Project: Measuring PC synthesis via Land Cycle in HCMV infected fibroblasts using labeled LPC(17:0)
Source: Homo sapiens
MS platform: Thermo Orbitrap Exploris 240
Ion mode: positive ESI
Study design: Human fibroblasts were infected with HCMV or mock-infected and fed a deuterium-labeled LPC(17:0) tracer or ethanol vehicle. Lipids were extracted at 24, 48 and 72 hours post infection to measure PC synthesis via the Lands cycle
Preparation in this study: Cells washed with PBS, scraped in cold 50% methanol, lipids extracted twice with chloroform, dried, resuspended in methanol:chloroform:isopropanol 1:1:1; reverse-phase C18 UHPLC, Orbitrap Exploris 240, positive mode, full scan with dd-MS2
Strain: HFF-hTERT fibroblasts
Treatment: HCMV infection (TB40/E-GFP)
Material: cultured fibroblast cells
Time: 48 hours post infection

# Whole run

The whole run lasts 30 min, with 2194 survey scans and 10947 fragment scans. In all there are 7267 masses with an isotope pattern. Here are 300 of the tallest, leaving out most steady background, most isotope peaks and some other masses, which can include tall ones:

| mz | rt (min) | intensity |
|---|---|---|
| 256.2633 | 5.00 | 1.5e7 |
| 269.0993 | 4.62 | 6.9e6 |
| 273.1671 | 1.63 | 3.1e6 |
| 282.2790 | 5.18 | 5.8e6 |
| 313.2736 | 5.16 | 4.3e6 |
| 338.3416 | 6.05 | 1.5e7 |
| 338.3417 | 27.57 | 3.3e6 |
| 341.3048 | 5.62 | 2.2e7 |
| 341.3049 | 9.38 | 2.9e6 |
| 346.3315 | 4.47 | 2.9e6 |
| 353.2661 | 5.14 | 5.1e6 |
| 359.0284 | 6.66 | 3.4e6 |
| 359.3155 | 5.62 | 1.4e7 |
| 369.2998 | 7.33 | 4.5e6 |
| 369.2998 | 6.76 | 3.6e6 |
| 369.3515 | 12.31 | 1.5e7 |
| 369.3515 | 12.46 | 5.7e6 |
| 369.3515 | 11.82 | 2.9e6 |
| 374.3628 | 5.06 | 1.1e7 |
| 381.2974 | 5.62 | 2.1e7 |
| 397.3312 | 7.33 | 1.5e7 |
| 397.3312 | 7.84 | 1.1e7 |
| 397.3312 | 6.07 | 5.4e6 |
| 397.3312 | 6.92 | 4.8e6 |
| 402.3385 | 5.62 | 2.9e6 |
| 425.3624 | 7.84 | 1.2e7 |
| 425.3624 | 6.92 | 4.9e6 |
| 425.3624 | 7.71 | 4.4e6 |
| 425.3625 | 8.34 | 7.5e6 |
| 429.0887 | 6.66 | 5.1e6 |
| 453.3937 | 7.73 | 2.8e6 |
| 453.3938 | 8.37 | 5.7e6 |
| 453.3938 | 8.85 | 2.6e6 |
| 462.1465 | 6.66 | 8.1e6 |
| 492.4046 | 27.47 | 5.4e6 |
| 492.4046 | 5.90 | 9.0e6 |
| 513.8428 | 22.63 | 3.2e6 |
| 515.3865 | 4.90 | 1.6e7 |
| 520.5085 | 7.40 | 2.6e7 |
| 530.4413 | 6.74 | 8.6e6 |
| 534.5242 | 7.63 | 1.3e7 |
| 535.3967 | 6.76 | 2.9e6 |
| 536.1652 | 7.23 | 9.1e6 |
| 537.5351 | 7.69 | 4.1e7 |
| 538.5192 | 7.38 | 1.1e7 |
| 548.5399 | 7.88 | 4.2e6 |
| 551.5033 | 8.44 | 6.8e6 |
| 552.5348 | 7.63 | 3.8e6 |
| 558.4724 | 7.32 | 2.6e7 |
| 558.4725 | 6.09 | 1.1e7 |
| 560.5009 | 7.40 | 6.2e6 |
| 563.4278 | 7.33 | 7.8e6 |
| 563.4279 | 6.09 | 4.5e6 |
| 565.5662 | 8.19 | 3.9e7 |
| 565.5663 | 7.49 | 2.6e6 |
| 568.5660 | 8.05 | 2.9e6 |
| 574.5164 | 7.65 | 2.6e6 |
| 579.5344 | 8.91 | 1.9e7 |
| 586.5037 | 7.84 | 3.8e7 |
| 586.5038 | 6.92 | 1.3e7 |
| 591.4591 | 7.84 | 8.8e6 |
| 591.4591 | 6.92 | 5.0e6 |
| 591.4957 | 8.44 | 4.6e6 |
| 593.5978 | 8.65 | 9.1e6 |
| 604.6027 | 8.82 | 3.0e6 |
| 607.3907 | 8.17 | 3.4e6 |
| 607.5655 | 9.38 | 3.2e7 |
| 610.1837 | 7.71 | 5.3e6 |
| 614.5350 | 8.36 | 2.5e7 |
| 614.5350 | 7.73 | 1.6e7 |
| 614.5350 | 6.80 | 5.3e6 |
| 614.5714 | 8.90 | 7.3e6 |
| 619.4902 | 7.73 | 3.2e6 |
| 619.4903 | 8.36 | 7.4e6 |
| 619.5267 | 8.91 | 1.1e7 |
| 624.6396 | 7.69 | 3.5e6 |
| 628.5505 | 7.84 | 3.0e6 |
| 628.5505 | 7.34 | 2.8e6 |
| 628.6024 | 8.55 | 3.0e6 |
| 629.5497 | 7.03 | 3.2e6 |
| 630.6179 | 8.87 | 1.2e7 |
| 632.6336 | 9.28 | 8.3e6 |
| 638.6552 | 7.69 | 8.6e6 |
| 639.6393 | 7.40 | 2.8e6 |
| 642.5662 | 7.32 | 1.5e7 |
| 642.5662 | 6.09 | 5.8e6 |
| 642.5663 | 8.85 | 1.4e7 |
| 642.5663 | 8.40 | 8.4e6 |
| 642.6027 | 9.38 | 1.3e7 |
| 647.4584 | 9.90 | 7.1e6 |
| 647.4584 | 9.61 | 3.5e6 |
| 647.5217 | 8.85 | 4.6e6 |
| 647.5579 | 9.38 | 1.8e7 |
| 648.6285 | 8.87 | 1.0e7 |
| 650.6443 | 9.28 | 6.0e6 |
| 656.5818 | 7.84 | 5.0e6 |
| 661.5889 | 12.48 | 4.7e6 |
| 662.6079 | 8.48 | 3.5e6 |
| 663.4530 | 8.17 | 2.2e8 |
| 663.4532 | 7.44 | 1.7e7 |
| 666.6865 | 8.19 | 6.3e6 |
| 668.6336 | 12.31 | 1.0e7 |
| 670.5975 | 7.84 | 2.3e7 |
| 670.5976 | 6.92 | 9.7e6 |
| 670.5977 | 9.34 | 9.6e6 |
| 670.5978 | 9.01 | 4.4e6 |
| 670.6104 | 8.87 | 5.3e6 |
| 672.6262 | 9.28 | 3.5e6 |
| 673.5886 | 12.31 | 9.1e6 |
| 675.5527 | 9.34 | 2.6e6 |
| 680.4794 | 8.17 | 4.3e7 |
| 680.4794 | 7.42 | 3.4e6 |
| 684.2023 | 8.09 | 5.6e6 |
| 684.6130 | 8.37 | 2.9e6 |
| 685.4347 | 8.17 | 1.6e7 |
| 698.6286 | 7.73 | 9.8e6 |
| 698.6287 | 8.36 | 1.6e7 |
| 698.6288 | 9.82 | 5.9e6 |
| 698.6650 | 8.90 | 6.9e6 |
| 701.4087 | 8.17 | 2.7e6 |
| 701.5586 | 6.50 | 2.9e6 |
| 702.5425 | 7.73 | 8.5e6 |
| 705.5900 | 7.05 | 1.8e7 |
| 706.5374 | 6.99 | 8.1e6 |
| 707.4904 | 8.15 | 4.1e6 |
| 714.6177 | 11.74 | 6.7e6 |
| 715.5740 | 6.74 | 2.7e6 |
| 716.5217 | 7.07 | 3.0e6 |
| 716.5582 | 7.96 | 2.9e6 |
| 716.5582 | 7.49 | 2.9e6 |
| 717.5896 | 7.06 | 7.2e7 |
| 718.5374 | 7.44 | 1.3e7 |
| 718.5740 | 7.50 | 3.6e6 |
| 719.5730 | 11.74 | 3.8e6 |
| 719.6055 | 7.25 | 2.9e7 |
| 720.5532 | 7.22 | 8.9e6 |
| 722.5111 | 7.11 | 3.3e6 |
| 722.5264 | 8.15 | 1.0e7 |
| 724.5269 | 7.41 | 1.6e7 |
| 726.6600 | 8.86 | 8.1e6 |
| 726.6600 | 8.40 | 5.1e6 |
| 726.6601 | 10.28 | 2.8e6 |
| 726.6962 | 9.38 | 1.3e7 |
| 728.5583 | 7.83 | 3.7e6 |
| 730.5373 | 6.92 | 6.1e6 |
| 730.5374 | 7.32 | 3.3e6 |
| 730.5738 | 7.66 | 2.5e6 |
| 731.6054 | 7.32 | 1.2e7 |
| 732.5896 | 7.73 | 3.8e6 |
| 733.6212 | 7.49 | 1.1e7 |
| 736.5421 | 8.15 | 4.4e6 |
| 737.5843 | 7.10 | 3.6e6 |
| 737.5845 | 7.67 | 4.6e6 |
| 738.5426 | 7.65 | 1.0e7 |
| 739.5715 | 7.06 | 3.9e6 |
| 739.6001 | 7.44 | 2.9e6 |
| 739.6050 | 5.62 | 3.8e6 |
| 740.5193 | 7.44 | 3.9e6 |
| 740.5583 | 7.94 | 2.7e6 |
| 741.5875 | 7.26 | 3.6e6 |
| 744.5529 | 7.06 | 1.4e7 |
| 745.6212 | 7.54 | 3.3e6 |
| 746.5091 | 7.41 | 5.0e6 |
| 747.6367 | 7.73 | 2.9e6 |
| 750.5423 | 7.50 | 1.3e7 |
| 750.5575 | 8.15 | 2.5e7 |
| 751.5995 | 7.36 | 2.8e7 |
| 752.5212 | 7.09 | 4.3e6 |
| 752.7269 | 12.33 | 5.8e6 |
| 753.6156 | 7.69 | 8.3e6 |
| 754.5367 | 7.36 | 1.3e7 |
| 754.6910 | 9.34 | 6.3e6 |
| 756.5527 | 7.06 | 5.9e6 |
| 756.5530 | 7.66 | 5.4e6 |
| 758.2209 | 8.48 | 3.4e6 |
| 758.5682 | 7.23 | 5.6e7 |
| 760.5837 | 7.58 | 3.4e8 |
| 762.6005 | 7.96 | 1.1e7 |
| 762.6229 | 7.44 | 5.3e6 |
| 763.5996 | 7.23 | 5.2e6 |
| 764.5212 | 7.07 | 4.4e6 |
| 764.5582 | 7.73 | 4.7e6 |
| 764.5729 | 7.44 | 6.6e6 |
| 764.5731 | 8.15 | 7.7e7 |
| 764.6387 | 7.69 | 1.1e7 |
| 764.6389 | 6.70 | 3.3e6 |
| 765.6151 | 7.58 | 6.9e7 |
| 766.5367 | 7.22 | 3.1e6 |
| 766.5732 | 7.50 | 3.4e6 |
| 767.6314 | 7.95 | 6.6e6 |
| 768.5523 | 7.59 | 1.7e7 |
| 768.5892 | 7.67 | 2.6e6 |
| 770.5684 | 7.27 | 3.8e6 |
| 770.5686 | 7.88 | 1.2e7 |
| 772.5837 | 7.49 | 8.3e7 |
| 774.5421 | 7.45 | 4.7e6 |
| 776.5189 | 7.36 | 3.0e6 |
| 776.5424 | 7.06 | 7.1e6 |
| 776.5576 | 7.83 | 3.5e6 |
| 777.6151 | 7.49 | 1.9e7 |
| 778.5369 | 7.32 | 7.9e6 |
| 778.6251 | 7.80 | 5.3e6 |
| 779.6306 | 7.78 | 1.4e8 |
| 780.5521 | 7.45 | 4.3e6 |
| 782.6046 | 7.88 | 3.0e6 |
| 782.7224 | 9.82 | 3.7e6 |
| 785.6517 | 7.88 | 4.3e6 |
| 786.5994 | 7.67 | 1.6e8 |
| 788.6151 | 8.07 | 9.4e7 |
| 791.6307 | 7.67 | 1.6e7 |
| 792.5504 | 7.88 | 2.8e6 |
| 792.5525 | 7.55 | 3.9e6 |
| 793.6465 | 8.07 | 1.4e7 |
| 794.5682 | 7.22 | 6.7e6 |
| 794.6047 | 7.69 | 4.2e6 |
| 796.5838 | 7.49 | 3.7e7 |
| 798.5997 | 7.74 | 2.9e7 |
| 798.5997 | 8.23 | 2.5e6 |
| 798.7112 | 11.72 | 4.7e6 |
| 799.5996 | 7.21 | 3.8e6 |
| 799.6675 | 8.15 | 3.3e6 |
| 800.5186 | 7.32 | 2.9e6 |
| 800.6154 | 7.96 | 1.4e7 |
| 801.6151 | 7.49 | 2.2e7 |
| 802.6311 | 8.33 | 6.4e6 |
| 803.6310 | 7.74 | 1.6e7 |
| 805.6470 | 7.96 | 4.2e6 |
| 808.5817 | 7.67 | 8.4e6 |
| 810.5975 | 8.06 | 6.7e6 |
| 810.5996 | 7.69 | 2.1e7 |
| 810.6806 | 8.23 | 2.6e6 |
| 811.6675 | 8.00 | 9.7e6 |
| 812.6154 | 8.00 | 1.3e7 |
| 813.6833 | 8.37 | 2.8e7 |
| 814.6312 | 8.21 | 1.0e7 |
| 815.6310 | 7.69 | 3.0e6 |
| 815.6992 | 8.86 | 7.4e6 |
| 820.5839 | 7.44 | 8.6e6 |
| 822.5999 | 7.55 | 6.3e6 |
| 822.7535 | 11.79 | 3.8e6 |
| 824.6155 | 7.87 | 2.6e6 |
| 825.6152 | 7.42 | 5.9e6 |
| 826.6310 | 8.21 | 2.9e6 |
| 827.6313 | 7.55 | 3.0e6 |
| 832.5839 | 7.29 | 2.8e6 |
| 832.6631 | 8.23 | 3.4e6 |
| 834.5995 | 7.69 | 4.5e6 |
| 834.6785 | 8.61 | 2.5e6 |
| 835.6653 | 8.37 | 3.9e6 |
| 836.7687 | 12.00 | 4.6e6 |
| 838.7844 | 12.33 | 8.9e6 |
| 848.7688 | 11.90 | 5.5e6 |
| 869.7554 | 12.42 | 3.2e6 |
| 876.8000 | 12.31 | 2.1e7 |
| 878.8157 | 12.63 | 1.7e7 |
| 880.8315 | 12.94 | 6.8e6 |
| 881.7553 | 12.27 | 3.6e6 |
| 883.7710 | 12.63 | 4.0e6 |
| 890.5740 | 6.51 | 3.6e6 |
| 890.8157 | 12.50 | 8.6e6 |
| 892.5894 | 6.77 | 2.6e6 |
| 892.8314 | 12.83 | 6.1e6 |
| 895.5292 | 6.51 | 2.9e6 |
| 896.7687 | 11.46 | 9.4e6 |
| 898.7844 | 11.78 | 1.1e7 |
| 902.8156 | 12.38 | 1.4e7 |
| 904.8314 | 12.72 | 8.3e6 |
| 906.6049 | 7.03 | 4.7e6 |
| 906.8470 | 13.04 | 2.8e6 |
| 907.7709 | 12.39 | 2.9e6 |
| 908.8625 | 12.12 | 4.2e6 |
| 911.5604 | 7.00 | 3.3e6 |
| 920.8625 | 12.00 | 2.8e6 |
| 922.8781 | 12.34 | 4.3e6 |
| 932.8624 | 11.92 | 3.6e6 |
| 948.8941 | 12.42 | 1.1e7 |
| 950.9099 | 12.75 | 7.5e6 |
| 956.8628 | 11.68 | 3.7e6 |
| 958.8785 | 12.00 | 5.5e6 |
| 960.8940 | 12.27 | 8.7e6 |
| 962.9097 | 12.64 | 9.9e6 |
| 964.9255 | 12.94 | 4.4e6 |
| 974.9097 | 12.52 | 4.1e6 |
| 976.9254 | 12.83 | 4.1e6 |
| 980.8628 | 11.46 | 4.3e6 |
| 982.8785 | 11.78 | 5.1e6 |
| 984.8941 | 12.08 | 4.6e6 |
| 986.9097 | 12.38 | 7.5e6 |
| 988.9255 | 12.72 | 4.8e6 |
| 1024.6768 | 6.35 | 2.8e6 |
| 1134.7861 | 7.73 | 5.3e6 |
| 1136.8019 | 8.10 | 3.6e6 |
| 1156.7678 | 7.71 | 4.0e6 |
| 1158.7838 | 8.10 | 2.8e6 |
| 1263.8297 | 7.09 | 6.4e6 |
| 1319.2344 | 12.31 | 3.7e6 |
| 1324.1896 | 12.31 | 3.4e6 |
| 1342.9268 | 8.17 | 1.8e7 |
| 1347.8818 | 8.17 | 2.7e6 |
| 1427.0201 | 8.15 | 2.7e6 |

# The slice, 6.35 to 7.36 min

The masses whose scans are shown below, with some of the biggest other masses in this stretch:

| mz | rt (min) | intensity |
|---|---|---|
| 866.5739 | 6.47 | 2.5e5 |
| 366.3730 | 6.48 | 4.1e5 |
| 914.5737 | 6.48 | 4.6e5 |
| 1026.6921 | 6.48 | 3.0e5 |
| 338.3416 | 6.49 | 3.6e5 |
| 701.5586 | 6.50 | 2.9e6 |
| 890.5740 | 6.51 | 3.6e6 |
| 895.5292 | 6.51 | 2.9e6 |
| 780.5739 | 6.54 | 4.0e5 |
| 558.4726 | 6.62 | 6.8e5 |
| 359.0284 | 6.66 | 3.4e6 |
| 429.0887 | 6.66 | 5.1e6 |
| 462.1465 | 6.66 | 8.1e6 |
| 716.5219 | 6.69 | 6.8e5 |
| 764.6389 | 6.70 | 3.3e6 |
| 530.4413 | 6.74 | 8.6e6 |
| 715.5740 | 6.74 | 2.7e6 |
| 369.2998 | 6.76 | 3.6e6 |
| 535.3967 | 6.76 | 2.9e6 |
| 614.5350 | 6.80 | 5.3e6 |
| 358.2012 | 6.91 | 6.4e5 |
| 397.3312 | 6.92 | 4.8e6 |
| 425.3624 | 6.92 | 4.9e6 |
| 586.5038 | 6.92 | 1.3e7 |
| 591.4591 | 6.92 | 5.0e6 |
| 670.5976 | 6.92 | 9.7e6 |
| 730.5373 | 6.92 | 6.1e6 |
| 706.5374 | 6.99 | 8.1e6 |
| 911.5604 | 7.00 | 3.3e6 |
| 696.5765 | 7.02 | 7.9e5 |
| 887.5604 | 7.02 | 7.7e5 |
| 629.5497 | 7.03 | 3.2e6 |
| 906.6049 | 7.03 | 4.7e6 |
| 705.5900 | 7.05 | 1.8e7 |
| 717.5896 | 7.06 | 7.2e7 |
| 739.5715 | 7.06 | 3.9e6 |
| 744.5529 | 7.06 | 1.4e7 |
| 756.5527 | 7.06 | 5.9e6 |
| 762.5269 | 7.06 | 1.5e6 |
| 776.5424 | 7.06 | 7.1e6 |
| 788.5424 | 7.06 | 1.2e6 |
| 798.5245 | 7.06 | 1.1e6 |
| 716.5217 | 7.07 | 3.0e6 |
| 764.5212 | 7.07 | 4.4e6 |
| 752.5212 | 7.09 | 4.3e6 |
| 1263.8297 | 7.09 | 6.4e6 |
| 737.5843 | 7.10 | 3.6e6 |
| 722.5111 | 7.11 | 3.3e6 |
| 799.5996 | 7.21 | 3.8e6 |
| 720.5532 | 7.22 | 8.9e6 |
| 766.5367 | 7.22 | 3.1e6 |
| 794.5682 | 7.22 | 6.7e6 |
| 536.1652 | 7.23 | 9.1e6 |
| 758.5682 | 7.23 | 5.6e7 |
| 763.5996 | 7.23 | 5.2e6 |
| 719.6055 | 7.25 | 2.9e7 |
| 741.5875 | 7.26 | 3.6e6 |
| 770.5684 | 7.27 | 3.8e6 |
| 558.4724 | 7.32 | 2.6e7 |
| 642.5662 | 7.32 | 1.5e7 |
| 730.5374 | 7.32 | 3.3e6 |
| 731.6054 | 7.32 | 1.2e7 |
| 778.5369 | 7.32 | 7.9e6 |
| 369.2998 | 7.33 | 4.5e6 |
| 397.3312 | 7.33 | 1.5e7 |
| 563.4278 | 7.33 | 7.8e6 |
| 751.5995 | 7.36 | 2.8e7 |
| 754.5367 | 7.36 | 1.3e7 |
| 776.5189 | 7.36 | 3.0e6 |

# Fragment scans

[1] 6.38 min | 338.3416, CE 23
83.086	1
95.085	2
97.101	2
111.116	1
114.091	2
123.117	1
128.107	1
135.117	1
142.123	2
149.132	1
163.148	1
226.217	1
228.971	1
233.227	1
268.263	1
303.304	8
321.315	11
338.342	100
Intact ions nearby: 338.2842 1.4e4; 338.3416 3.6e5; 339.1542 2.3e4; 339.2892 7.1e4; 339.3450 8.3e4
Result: C22H44NO+; most likely C22H43NO as [M+H]+. No structure assigned. (p = 0.96). Likely class: Fatty Acyls.
Peak assignments: 338.342 = C22H44NO+ precursor; 321.315 = C22H41O+ loss of NH3; 303.304 = C22H39+ loss of H2O + NH3; 268.263 = C17H34NO+ loss of C5H10; 226.217 = C14H28NO+; 163.148 = C12H19+; 149.132 = C11H17+; 142.123 = C8H16NO+; 135.117 = C10H15+; 128.107 = C7H14NO+; 123.117 = C9H15+; 114.091 = C6H12NO+; 111.116 = C8H15+; 97.101 = C7H13+; 95.085 = C7H11+; 83.086 = C6H11+

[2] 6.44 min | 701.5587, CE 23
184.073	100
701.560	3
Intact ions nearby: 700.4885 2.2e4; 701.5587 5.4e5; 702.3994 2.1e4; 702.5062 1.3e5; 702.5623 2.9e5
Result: Lipid SM 34:2;O2 (C39H77N2O6P, [M+H]+); chains and positions are not fixed. This scan alone may not settle the call. (p = 0.92).
Peak assignments: 701.560 = C39H78N2O6P+ precursor; 184.073 = C5H15NO4P+

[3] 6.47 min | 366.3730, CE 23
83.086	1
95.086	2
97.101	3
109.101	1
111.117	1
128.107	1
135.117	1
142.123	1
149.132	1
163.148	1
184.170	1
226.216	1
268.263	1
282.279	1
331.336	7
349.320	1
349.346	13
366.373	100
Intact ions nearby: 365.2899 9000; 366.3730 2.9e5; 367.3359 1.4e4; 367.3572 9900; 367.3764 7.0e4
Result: Ion formula C24H48NO+; adduct and structure open. (p = 1.00).
Peak assignments: 366.373 = C24H48NO+ precursor; 349.346 = C24H45O+ loss of NH3; 331.336 = C24H43+ loss of H2O + NH3; 282.279 = C18H36NO+ loss of C6H12; 268.263 = C17H34NO+ loss of C7H14; 226.216 = C14H28NO+; 184.170 = C11H22NO+; 163.148 = C12H19+; 149.132 = C11H17+; 142.123 = C8H16NO+; 135.117 = C10H15+; 128.107 = C7H14NO+; 111.117 = C8H15+; 109.101 = C8H13+; 97.101 = C7H13+; 95.086 = C7H11+; 83.086 = C6H11+

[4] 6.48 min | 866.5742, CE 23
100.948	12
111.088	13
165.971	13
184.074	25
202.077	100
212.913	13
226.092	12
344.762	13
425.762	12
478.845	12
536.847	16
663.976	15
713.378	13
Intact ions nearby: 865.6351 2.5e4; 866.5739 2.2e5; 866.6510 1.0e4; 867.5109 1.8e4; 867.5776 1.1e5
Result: Ion formula probably C44H85NO13P+. (p = 0.85). Likely class: Glycerophospholipids. Another ion of the same compound would help confirm this.
Peak assignments: 226.092 = C7H16NO7+; 184.074 = C5H15NO4P+

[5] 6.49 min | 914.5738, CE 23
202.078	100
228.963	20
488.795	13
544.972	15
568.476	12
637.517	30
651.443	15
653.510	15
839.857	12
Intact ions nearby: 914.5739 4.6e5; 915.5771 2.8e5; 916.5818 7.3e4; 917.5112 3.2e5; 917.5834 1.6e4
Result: Ion formula probably C48H85NO13P+. (p = 0.88). Likely class: Glycerophospholipids. Another ion of the same compound would help confirm this.
Peak assignments: 653.510 = C35H74O8P+; 637.517 = C35H74O7P+

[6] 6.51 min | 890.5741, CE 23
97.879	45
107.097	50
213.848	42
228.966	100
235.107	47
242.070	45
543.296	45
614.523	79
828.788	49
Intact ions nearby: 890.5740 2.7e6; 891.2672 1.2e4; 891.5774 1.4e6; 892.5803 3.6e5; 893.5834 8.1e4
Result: Ion formula C46H85NO13P+; adduct and structure open. Another ion of the same compound would help confirm this.

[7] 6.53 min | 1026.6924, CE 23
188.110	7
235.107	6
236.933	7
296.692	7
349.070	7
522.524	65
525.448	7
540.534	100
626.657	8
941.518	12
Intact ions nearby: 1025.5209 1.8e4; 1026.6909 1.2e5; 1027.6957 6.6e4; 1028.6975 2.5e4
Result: Ion formula probably C52H100NO18+. Some main peaks are unassigned, so the spectrum may be mixed.

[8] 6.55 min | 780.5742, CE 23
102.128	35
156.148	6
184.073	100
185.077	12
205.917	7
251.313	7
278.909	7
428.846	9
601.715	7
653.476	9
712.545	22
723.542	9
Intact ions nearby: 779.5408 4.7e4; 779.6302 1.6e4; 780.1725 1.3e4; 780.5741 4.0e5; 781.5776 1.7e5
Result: Ion formula probably C41H83NO10P+. Another ion of the same compound would help confirm this. (p = 0.77).
Peak assignments: 653.476 = C34H70O9P+; 184.073 = C5H15NO4P+

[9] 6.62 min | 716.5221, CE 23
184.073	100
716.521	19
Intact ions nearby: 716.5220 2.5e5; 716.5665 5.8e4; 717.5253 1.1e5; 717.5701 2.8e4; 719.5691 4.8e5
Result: C39H75NO8P+; most likely C39H74NO8P as [M+H]+. No structure assigned. (p = 0.77). Likely class: Glycerophospholipids. This scan alone may not settle the call.
Peak assignments: 716.521 = C39H75NO8P+ precursor; 184.073 = C5H15NO4P+

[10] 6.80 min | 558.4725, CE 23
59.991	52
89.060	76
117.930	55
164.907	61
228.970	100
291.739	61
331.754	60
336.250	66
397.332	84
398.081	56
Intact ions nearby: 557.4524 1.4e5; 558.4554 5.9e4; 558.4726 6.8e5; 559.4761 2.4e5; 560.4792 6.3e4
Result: Ion formula probably C32H64NO6+. Some main peaks are unassigned, so the spectrum may be mixed.

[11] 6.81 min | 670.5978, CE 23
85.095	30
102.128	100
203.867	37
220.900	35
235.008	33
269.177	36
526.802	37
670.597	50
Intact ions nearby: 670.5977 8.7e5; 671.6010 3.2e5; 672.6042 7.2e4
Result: Ion formula probably C40H80NO6+. This scan alone may not settle the call.

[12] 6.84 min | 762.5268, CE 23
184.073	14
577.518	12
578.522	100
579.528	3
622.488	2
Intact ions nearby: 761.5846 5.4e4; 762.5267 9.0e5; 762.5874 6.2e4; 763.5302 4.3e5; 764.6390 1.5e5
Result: Ion formula C40H77NO10P+; adduct and structure open.

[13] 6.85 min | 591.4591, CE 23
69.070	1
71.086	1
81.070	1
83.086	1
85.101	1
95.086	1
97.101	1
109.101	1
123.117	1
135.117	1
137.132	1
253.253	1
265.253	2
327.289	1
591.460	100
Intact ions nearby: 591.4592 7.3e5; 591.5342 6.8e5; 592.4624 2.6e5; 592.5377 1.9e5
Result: Ion formula probably C34H64NaO6+.
Peak assignments: 591.460 = C34H64NaO6+ precursor; 327.289 = C20H39O3+; 265.253 = C18H33O+; 253.253 = C17H33O+; 137.132 = C10H17+; 135.117 = C10H15+; 123.117 = C9H15+; 109.101 = C8H13+; 97.101 = C7H13+; 95.086 = C7H11+; 85.101 = C6H13+; 83.086 = C6H11+; 81.070 = C6H9+; 71.086 = C5H11+; 69.070 = C5H9+

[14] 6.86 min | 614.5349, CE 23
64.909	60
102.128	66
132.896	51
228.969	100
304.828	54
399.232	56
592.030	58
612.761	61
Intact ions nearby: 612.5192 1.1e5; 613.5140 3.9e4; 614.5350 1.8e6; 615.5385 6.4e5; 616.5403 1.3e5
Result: Ion formula probably C36H72NO6+. This scan alone may not settle the call. Some main peaks are unassigned, so the spectrum may be mixed.

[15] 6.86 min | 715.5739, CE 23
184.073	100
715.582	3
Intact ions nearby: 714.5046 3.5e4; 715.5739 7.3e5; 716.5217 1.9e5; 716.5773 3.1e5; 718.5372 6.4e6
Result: Probably SM 35:2;O2, C40H79N2O6P, as [M+H]+. (p = 0.89).
Peak assignments: 715.582 = C40H80N2O6P+ precursor; 184.073 = C5H15NO4P+

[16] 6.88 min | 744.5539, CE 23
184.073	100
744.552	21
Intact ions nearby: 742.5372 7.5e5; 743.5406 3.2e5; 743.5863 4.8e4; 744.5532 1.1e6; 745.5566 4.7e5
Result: C41H79NO8P+; most likely C41H78NO8P as [M+H]+. No structure assigned. (p = 0.83). Likely class: Glycerophospholipids.
Peak assignments: 744.552 = C41H79NO8P+ precursor; 184.073 = C5H15NO4P+

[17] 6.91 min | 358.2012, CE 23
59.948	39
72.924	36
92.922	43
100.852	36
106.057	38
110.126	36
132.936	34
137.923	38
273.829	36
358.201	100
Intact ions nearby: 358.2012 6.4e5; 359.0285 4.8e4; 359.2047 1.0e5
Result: Reads as siloxane background ion. This scan alone may not settle the call. (p = 0.93)

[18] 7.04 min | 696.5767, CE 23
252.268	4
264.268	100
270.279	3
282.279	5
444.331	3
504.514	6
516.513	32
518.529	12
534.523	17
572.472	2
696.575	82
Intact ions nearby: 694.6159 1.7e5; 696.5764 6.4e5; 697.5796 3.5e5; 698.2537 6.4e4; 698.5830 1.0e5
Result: Lipid HexCer 35:1;O2 (C41H79NO8, [M+H-H2O]+); chains and positions are not fixed. (p = 0.97).
Peak assignments: 696.575 = C41H78NO7+ precursor; 534.523 = C35H68NO2+; 518.529 = C35H68NO+; 516.513 = C35H66NO+; 504.514 = C34H66NO+; 282.279 = C18H36NO+; 264.268 = C18H34N+

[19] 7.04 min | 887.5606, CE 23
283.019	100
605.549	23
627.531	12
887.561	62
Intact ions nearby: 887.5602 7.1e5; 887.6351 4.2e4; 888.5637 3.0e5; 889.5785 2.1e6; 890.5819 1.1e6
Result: C45H85NaO13P+; most likely C45H85O13P as [M+Na]+. No structure assigned. (p = 0.99). Likely class: Glycerophospholipids.
Peak assignments: 887.561 = C45H85NaO13P+ precursor; 627.531 = C39H72NaO4+; 283.019 = C6H13NaO9P+

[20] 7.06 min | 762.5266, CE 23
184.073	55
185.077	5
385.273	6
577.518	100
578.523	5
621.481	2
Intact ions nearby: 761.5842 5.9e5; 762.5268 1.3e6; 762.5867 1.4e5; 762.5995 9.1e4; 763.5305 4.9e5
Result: Lipid: PS 34:1 (C40H76NO10P, [M+H]+).
Peak assignments: 577.518 = C37H69O4+; 385.273 = C25H37O3+

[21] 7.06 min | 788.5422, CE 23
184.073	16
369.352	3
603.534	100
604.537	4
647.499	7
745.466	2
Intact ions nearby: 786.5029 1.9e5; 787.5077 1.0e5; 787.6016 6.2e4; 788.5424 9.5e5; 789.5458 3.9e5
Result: Level 3: PS 36:2 | C42H78NO10P | [M+H]+.
Peak assignments: 647.499 = C36H72O7P+; 603.534 = C39H71O4+

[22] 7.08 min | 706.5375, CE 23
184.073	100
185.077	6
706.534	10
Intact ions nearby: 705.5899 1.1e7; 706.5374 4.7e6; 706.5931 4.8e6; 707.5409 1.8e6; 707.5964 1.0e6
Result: Lipid PC 30:0 (C38H76NO8P, [M+H]+); chains and positions are not fixed. (p = 0.94).
Peak assignments: 706.534 = C38H77NO8P+ precursor; 184.073 = C5H15NO4P+

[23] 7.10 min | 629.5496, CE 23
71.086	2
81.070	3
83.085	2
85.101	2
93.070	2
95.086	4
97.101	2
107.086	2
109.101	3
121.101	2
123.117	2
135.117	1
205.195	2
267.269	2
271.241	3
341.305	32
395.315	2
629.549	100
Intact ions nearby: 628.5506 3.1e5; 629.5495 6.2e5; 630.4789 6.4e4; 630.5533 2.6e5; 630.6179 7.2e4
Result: Ion formula probably C41H73O4+. (p = 0.74).
Peak assignments: 629.549 = C41H73O4+ precursor; 395.315 = C24H43O4+; 341.305 = C21H41O3+; 271.241 = C20H31+; 267.269 = C18H35O+; 205.195 = C15H25+; 135.117 = C10H15+; 123.117 = C9H15+; 121.101 = C9H13+; 109.101 = C8H13+; 107.086 = C8H11+; 97.101 = C7H13+; 95.086 = C7H11+; 93.070 = C7H9+; 85.101 = C6H13+; 83.085 = C6H11+; 81.070 = C6H9+; 71.086 = C5H11+

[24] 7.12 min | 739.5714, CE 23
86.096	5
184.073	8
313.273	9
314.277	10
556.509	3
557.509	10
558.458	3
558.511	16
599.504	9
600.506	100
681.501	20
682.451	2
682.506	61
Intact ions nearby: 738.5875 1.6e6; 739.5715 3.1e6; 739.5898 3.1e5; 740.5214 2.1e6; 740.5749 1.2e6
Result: Ion formula probably C40H81N2NaO6P+. This scan alone may not settle the call.

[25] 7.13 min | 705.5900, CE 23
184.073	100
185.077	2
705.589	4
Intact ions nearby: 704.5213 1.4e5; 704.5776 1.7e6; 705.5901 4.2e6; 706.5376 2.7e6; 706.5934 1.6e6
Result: Ion formula C39H82N2O6P+; adduct and structure open. (p = 1.00). Likely class: Sphingolipids.
Peak assignments: 705.589 = C39H82N2O6P+ precursor; 184.073 = C5H15NO4P+

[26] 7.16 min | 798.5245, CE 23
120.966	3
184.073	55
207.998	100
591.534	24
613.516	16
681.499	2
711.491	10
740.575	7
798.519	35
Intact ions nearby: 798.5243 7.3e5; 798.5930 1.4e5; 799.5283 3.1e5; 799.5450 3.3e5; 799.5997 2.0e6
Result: C41H78NNaO10P+; most likely C41H78NO10P as [M+Na]+. No structure assigned. (p = 0.96). Likely class: Glycerophospholipids.
Peak assignments: 798.519 = C41H78NNaO10P+ precursor; 613.516 = C38H70NaO4+; 207.998 = C3H8NNaO6P+

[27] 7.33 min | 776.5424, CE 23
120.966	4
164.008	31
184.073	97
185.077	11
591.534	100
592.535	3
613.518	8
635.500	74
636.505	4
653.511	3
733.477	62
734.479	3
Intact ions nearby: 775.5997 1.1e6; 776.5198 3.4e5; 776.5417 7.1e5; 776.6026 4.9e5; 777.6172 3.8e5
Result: Elutes with scan 26, and together they fit one molecule, C41H78NO10P, as [M+Na]+ there and [M+H]+ here. So this ion is probably C41H79NO10P+.
Peak assignments: 635.500 = C35H72O7P+; 613.518 = C40H69O4+; 591.534 = C38H71O4+; 184.073 = C5H15NO4P+

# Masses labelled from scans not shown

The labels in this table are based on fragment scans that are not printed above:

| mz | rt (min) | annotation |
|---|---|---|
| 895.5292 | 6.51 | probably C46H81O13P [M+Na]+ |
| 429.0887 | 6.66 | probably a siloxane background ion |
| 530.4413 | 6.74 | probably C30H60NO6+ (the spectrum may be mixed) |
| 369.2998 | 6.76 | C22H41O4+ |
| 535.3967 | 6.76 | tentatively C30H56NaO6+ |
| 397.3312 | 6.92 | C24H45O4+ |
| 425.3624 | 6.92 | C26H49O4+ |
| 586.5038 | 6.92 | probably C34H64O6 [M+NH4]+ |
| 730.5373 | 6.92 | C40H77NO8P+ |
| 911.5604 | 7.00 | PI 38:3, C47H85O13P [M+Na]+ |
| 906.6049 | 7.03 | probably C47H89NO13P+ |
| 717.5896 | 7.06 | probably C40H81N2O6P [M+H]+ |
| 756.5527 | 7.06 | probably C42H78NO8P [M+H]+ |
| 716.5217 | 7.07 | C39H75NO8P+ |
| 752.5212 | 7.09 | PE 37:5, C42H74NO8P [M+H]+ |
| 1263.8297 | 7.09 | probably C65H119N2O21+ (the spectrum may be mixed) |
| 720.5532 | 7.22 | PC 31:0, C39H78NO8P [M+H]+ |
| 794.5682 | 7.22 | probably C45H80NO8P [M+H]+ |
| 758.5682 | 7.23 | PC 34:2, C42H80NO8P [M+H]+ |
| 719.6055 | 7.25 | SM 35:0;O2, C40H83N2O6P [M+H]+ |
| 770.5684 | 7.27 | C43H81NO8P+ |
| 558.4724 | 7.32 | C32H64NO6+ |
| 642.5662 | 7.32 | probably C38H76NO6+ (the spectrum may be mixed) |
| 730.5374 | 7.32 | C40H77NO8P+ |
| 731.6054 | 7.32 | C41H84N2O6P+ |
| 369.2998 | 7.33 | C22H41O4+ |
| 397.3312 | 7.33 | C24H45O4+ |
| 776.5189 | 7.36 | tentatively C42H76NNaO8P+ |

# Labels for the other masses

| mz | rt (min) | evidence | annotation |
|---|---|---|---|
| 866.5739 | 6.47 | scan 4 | tentatively C44H85NO13P+ |
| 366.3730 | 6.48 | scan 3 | C24H48NO+ |
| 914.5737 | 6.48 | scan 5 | tentatively C48H85NO13P+ |
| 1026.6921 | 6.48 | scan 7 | tentatively C52H100NO18+ (the spectrum may be mixed) |
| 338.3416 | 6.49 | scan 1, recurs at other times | probably C22H43NO [M+H]+ (perhaps background, or a peak's tail) |
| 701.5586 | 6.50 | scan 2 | likely SM 34:2;O2, C39H77N2O6P [M+H]+ |
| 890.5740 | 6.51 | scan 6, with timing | probably [M+NH4]+ of the molecule that gives 895.5292 (C46H81O13P) |
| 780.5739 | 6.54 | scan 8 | tentatively C41H83NO10P+ |
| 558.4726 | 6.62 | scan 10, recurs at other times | tentatively C32H64NO6+ (the spectrum may be mixed) (perhaps background, or a peak's tail) |
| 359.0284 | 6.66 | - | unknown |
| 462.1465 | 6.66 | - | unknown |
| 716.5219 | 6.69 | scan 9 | probably C39H74NO8P [M+H]+ |
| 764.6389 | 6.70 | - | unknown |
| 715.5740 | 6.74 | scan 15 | likely SM 35:2;O2, C40H79N2O6P [M+H]+ |
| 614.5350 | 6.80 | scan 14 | tentatively C36H72NO6+ (the spectrum may be mixed) |
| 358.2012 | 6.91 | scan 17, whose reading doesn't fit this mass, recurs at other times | unknown (perhaps background, or a peak's tail) |
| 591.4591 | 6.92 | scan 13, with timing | probably [M+Na]+ of the molecule that gives 586.5038 (C34H64O6) |
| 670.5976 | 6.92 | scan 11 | tentatively C40H80NO6+ |
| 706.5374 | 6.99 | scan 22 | PC 30:0, C38H76NO8P [M+H]+ |
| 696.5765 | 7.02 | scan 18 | HexCer 35:1;O2, C41H79NO8 [M+H-H2O]+ |
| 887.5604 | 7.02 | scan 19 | probably C45H85O13P [M+Na]+ |
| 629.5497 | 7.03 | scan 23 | tentatively C41H73O4+ |
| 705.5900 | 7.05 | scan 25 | C39H82N2O6P+ |
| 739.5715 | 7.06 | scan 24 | tentatively C40H81N2NaO6P+ |
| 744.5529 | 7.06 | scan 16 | probably C41H78NO8P [M+H]+ |
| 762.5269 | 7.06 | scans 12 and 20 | PS 34:1, C40H76NO10P [M+H]+ |
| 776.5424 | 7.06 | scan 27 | probably C41H78NO10P [M+H]+ |
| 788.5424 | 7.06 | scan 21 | PS 36:2, C42H78NO10P [M+H]+ |
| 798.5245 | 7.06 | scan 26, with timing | probably [M+Na]+ of the molecule that gives 776.5424 (C41H78NO10P) |
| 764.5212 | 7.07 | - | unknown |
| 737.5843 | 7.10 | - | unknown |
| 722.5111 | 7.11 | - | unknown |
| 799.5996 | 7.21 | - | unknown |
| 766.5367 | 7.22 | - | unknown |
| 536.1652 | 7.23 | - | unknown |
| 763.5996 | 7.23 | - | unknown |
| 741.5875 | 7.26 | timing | probably [M+Na]+ of the molecule that gives 719.6055 (SM 35:0;O2) |
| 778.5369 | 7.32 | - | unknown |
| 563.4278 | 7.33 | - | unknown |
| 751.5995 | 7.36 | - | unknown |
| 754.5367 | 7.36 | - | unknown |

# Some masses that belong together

- At 6.51 min, 2 masses probably come from one molecule, C46H81O13P: 895.5292 [M+Na]+ and 890.5740 [M+NH4]+.
- At 6.92 min, 2 masses probably come from one molecule, C34H64O6: 586.5038 [M+NH4]+ and 591.4591 [M+Na]+.
- At 7.06 min, 2 masses probably come from one molecule, C41H78NO10P: 776.5424 [M+H]+ and 798.5245 [M+Na]+.
- At 7.25 min, 2 masses probably come from one molecule, SM 35:0;O2 (C40H83N2O6P): 719.6055 [M+H]+ and 741.5875 [M+Na]+.